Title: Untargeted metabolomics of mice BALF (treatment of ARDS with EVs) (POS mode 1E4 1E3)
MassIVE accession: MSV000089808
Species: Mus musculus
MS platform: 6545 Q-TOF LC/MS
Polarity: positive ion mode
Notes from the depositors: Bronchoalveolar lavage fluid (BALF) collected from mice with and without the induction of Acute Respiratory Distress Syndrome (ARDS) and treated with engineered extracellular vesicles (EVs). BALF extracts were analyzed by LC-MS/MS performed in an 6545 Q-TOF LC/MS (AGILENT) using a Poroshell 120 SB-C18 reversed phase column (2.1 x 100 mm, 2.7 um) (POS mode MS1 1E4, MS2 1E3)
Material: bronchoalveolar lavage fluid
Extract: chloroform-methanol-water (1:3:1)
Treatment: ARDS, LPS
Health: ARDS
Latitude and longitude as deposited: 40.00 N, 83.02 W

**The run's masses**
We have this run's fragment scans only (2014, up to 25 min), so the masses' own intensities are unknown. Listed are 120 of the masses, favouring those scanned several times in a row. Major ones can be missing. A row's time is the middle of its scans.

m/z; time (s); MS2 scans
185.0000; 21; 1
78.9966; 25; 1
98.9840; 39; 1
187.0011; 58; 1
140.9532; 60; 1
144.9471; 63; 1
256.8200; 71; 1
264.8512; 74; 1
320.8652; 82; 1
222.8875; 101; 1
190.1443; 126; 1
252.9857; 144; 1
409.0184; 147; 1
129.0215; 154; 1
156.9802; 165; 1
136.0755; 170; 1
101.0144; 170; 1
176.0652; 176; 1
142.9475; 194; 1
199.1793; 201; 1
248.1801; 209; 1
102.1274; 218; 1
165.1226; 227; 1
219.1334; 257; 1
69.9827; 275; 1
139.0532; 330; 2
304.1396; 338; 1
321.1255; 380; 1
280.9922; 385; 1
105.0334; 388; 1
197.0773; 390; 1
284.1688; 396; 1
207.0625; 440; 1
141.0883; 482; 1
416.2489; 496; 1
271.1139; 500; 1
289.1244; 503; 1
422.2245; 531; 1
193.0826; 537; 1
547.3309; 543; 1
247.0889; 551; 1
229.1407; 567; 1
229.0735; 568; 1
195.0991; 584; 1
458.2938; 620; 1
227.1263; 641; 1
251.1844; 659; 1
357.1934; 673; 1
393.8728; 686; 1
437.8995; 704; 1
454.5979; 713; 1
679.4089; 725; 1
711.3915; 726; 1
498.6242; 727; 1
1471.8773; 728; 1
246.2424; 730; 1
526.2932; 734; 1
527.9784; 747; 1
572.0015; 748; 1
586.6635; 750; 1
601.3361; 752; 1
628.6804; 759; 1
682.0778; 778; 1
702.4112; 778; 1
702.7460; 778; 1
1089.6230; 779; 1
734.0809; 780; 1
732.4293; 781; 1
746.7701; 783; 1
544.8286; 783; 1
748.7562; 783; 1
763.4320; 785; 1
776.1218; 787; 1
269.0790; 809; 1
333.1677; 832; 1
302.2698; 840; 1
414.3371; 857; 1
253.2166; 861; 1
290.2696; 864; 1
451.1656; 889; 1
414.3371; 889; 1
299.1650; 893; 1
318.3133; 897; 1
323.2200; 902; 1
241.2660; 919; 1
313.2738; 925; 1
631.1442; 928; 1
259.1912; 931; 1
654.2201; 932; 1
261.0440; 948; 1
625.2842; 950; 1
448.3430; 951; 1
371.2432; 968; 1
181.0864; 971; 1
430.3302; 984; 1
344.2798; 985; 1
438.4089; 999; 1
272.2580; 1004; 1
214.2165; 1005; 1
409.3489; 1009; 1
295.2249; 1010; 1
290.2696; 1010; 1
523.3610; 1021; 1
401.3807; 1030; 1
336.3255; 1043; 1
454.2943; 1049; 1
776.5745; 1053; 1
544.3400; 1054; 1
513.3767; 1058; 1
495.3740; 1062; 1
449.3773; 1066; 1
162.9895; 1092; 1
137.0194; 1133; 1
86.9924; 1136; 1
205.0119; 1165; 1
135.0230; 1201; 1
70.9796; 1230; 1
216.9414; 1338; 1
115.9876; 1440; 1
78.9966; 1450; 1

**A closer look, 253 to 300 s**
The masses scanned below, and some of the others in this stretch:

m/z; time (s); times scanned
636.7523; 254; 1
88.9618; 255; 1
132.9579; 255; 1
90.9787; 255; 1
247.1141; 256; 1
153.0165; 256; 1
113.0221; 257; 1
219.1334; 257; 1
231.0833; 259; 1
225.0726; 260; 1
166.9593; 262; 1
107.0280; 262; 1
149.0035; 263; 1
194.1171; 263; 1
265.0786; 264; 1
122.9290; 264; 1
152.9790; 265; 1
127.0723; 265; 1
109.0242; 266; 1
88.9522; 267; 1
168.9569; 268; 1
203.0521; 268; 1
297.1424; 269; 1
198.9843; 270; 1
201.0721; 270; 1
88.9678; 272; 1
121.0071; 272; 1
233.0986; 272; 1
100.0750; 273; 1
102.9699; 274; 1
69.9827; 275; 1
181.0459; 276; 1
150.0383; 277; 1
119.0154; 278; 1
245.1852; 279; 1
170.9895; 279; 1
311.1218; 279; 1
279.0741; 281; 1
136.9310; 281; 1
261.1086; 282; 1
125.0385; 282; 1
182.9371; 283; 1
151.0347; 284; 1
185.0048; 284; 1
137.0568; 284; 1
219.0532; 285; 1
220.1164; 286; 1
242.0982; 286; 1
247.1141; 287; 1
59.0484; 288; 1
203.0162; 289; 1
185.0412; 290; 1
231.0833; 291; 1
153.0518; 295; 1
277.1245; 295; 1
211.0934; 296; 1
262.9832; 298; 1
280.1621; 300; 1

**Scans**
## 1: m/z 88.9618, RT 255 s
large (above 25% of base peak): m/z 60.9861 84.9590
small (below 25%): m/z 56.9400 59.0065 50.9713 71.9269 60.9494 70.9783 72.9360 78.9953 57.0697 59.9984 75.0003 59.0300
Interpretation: Reads as inorganic or metal-containing ion.

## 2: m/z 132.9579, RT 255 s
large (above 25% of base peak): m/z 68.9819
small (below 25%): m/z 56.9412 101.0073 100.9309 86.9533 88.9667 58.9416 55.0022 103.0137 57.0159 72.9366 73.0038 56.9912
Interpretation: Reads as inorganic or metal-containing ion.

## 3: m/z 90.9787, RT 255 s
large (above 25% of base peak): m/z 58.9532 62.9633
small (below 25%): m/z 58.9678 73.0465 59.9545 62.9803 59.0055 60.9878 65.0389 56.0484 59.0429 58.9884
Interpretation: Reads as salt cluster ion.

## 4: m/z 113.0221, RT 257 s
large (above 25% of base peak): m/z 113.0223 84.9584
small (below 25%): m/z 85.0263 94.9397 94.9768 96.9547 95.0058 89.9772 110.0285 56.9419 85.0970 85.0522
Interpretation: Ion formula probably C5H5O3+. A better scan would help confirm this.

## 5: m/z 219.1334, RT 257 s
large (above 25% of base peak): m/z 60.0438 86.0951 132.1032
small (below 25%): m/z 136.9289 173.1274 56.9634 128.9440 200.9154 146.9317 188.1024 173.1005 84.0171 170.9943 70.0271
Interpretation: [M+H]+ of C9H18N2O4; a weak lead is Serylleucine, CC(C)CC(NC(=O)C(N)CO)C(=O)O or something close to it. Likely class: Carboxylic acids and derivatives.
Peak formulas, by exact mass:
- 173.1274 = C8H17N2O2+ (loss of CH2O2)
- 132.1032 = C6H14NO2+ (loss of C3H5NO2)
- 86.0951 = C5H12N+
- 70.0271 = C3H4NO+
- 60.0438 = C2H6NO+

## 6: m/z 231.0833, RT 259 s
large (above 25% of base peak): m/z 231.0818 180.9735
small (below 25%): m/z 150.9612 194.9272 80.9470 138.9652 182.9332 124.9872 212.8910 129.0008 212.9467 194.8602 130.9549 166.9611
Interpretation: Unknown.

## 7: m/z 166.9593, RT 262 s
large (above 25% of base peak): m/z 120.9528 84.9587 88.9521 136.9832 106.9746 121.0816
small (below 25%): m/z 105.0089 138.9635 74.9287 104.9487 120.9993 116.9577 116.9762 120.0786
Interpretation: Reads as inorganic or metal-containing ion. A better scan would help confirm this.

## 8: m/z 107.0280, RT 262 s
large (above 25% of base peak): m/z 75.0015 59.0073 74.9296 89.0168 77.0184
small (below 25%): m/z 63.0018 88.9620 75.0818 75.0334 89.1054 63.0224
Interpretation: Losses from the precursor: H2O to 89.0168, CH2O to 77.0184, CH4O to 75.0015.

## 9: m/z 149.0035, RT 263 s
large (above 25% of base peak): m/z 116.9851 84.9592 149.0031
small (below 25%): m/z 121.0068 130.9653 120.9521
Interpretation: Reads as inorganic or metal-containing ion.

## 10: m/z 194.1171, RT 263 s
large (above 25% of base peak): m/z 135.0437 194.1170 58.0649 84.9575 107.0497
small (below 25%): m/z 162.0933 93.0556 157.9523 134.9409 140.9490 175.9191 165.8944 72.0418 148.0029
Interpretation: Likely formula C11H15NO2 ([M+H]+, ion C11H16NO2+).
Peak formulas, by exact mass:
- 194.1170 = precursor
- 135.0437 = C8H7O2+ (loss of C3H9N)
- 107.0497 = C7H7O+ (loss of C4H9NO)
- 58.0649 = C3H8N+

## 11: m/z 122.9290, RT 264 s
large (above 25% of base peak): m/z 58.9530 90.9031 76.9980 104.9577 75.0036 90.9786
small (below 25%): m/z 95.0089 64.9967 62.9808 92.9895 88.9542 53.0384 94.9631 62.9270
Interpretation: Reads as inorganic or metal-containing ion.

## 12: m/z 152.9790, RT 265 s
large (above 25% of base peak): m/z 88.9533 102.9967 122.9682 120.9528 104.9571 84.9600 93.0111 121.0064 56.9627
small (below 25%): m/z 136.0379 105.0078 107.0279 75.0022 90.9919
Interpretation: Ion formula probably C4H2NaO5+. May be an in-source fragment. Some main peaks are unassigned, so the spectrum may be mixed.

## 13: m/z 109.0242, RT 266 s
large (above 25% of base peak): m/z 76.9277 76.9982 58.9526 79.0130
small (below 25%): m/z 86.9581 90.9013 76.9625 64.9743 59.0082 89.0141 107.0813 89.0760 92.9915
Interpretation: Losses from the precursor: CH2O to 79.0130, CH4O to 76.9982.

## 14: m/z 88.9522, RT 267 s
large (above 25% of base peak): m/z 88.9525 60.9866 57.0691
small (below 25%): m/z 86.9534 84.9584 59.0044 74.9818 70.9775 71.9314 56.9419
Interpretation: Reads as inorganic or metal-containing ion.

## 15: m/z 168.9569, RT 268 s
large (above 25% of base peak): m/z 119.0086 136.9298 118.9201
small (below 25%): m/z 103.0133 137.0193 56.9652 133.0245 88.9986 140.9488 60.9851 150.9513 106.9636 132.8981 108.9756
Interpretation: Reads as inorganic or metal-containing ion.

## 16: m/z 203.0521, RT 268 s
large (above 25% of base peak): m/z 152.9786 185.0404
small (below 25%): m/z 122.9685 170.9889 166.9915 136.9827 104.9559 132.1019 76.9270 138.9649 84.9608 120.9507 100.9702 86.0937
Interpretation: Likely formula C6H12O6 ([M+Na]+, ion C6H12NaO6+). Some main peaks are unassigned, so the spectrum may be mixed.

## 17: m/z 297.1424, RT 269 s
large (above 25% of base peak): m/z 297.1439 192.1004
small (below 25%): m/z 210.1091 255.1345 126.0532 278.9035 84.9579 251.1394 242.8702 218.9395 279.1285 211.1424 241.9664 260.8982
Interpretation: Ion formula probably C14H21N2O5+.
Peak formulas, by exact mass:
- 297.1439 = precursor
- 255.1345 = C12H19N2O4+ (loss of C2H2O)
- 251.1394 = C13H19N2O3+ (loss of CH2O2)
- 211.1424 = C11H19N2O2+ (loss of C3H2O3)
- 192.1004 = C11H14NO2+
- 126.0532 = C6H8NO2+

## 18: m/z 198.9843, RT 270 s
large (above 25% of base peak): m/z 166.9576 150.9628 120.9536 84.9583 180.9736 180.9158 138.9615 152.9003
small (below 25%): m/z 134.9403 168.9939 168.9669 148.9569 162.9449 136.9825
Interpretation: Reads as inorganic or metal-containing ion.

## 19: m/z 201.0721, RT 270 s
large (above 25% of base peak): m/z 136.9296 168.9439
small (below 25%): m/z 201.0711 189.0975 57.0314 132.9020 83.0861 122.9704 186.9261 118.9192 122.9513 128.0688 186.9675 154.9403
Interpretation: Reads as inorganic or metal-containing ion. A better scan would help confirm this.

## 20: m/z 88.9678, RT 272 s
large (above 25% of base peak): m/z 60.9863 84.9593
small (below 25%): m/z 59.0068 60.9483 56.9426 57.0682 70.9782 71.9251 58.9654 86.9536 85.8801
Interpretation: Reads as inorganic or metal-containing ion.

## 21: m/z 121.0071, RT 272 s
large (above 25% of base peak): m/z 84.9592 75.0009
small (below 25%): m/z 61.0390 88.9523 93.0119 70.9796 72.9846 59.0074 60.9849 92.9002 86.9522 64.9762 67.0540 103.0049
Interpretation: Reads as inorganic or metal-containing ion.

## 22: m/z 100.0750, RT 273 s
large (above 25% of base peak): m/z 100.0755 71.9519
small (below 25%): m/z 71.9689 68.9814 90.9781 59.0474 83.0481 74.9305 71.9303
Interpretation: Ion formula probably C5H10NO+.

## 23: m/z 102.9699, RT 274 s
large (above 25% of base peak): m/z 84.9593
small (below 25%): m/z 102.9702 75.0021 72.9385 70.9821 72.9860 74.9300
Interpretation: Reads as inorganic or metal-containing ion.

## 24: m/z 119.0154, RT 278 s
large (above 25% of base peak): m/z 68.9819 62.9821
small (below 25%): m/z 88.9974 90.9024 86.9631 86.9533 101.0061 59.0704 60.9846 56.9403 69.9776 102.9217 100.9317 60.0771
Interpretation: Reads as inorganic or metal-containing ion.

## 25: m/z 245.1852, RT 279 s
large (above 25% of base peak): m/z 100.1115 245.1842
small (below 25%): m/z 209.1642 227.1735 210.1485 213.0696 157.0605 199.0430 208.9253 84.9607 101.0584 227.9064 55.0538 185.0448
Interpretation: Likely formula C12H24N2O3 ([M+H]+, ion C12H25N2O3+).
Candidates for C12H24N2O3 [M+H]+, with the chance of each:
- 6-(6-aminohexylamino)-6-oxohexanoic acid, NCCCCCCNC(=O)CCCCC(=O)O (in silico) 22%
- something else 78%
Peak formulas, by exact mass:
- 245.1842 = precursor
- 227.1735 = C12H23N2O2+ (loss of H2O)
- 210.1485 = C12H20NO2+ (loss of H2O + NH3)
- 209.1642 = C12H21N2O+ (loss of 2 H2O)
- 100.1115 = C6H14N+

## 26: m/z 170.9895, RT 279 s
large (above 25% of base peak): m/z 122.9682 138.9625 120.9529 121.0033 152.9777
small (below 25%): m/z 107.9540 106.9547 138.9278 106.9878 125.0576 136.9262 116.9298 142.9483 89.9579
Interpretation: Reads as inorganic or metal-containing ion.

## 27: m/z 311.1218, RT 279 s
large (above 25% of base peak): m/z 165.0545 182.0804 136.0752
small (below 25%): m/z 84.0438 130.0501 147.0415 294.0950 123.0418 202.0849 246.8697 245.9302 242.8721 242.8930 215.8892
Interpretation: Level 3: C14H18N2O6 | [M+H]+ | Glutamyltyrosine or isomer | NC(CCC(O)=NC(Cc1ccc(O)cc1)C(=O)O)C(=O)O. Compound class: Organic acids and derivatives / Carboxylic acids and derivatives.
Peak formulas, by exact mass:
- 294.0950 = C14H16NO6+ (loss of NH3)
- 202.0849 = C12H12NO2+
- 182.0804 = C9H12NO3+
- 165.0545 = C9H9O3+
- 136.0752 = C8H10NO+
- 130.0501 = C5H8NO3+
- 123.0418 = C7H7O2+
- 84.0438 = C4H6NO+

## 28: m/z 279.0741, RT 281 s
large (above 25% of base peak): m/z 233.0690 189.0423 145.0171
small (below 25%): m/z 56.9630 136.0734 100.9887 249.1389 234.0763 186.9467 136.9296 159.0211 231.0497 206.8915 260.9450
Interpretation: Reads as metal adduct ion.

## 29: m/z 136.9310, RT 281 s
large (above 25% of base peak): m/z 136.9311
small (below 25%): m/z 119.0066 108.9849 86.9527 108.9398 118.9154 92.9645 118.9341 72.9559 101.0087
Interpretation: Reads as inorganic or metal-containing ion. A better scan would help confirm this.

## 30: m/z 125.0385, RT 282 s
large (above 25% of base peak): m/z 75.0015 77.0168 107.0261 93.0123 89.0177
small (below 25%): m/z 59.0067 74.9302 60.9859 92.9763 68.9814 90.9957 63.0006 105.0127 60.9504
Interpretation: Probably not a sample metabolite as such: aluminium adduct ion, AlC2H10O4+.

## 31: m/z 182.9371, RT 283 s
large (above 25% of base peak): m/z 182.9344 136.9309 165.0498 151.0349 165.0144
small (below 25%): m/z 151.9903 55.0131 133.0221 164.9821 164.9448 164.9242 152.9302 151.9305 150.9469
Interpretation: Ion formula probably C5H2ClNaO2P+. A better scan would help confirm this.

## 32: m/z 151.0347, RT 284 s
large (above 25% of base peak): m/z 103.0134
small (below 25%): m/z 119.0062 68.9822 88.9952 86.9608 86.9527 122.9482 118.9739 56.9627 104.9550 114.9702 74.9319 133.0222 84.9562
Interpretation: Tentative formulas, best first: C3H7N2O5+, score 0.12.

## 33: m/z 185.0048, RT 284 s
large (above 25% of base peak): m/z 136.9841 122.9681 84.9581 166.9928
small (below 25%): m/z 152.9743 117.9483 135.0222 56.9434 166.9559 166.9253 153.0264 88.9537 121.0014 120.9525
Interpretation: Reads as inorganic or metal-containing ion.

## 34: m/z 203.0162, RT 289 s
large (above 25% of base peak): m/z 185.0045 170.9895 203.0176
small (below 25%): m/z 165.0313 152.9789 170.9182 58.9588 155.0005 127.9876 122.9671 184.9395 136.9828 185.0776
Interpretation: Likely formula C5H8O7 ([M+Na]+, ion C5H8NaO7+).
Candidates for C5H8O7 [M+Na]+, with the chance of each:
- COC(O)(C(=O)O)C(O)C(=O)O (in silico) 13%
- COC(=O)C(O)C(O)(O)C(=O)O (in silico) 6%
- something else 81%
Peak formulas, by exact mass:
- 203.0176 = precursor
- 185.0045 = C5H6NaO6+ (loss of H2O)
- 170.9895 = C4H4NaO6+ (loss of CH4O)

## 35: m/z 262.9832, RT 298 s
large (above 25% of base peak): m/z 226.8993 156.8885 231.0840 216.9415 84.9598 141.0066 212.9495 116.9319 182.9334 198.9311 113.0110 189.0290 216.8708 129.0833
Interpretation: Losses from the precursor: C2H6O to 216.9415.

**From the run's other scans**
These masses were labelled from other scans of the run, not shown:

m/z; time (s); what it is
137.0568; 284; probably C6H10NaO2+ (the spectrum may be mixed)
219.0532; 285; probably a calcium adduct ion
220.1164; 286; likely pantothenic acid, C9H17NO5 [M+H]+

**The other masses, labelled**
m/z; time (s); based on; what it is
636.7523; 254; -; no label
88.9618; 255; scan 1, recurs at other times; probably an inorganic or metal-containing ion (perhaps background, or a peak's tail)
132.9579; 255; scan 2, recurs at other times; probably an inorganic or metal-containing ion (perhaps background, or a peak's tail)
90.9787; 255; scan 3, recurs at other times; probably a salt cluster ion (perhaps background, or a peak's tail)
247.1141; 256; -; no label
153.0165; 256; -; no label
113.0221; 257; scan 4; tentatively C5H5O3+
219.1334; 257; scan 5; tentatively Serylleucine or an isomer, C9H18N2O4 [M+H]+
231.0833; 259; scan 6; no label
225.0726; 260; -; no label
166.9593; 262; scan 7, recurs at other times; probably an inorganic or metal-containing ion (perhaps background, or a peak's tail)
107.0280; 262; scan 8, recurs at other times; no label (perhaps background, or a peak's tail)
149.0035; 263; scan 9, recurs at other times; probably an inorganic or metal-containing ion (perhaps background, or a peak's tail)
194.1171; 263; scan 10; probably C11H15NO2 [M+H]+
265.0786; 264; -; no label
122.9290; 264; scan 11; probably an inorganic or metal-containing ion
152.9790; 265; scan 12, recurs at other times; tentatively C4H2NaO5+ (the spectrum may be mixed) (perhaps background, or a peak's tail)
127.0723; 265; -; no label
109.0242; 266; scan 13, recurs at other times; no label (perhaps background, or a peak's tail)
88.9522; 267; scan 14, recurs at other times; probably an inorganic or metal-containing ion (perhaps background, or a peak's tail)
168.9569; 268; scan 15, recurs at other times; probably an inorganic or metal-containing ion (perhaps background, or a peak's tail)
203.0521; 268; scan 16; probably C6H12O6 [M+Na]+ (the spectrum may be mixed)
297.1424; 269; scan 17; tentatively C14H21N2O5+
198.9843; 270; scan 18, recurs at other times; probably an inorganic or metal-containing ion (perhaps background, or a peak's tail)
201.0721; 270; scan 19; probably an inorganic or metal-containing ion
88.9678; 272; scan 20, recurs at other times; probably an inorganic or metal-containing ion (perhaps background, or a peak's tail)
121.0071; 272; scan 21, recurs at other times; probably an inorganic or metal-containing ion (perhaps background, or a peak's tail)
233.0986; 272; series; probably a PEG-type polymer or detergent, one of a series with steps of C2H4O
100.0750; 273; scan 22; tentatively C5H10NO+
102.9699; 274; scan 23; probably an inorganic or metal-containing ion
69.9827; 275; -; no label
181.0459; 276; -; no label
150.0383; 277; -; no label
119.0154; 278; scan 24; probably an inorganic or metal-containing ion
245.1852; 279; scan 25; probably C12H24N2O3 [M+H]+
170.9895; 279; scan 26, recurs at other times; probably an inorganic or metal-containing ion (perhaps background, or a peak's tail)
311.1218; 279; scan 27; tentatively Glutamyltyrosine or an isomer, C14H18N2O6 [M+H]+
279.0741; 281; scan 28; probably a metal adduct ion
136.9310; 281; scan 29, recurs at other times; probably an inorganic or metal-containing ion (perhaps background, or a peak's tail)
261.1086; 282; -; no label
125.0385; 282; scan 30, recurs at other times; probably an aluminium adduct ion (perhaps background, or a peak's tail)
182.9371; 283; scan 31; tentatively C5H2ClNaO2P+
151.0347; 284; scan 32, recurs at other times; no label (perhaps background, or a peak's tail)
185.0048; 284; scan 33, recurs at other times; probably an inorganic or metal-containing ion (perhaps background, or a peak's tail)
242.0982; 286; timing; probably [M+Na]+ of the molecule that gives 220.1164 (likely pantothenic acid)
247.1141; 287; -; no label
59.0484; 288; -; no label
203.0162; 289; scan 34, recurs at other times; probably C5H8O7 [M+Na]+ (perhaps background, or a peak's tail)
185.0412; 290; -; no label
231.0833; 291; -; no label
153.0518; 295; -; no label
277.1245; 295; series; probably a PEG-type polymer or detergent, one of a series with steps of C2H4O
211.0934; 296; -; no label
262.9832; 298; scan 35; no label
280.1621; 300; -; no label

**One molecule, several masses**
- At 286 s, 2 masses probably come from one molecule, likely pantothenic acid (C9H17NO5): 220.1164 [M+H]+ and 242.0982 [M+Na]+.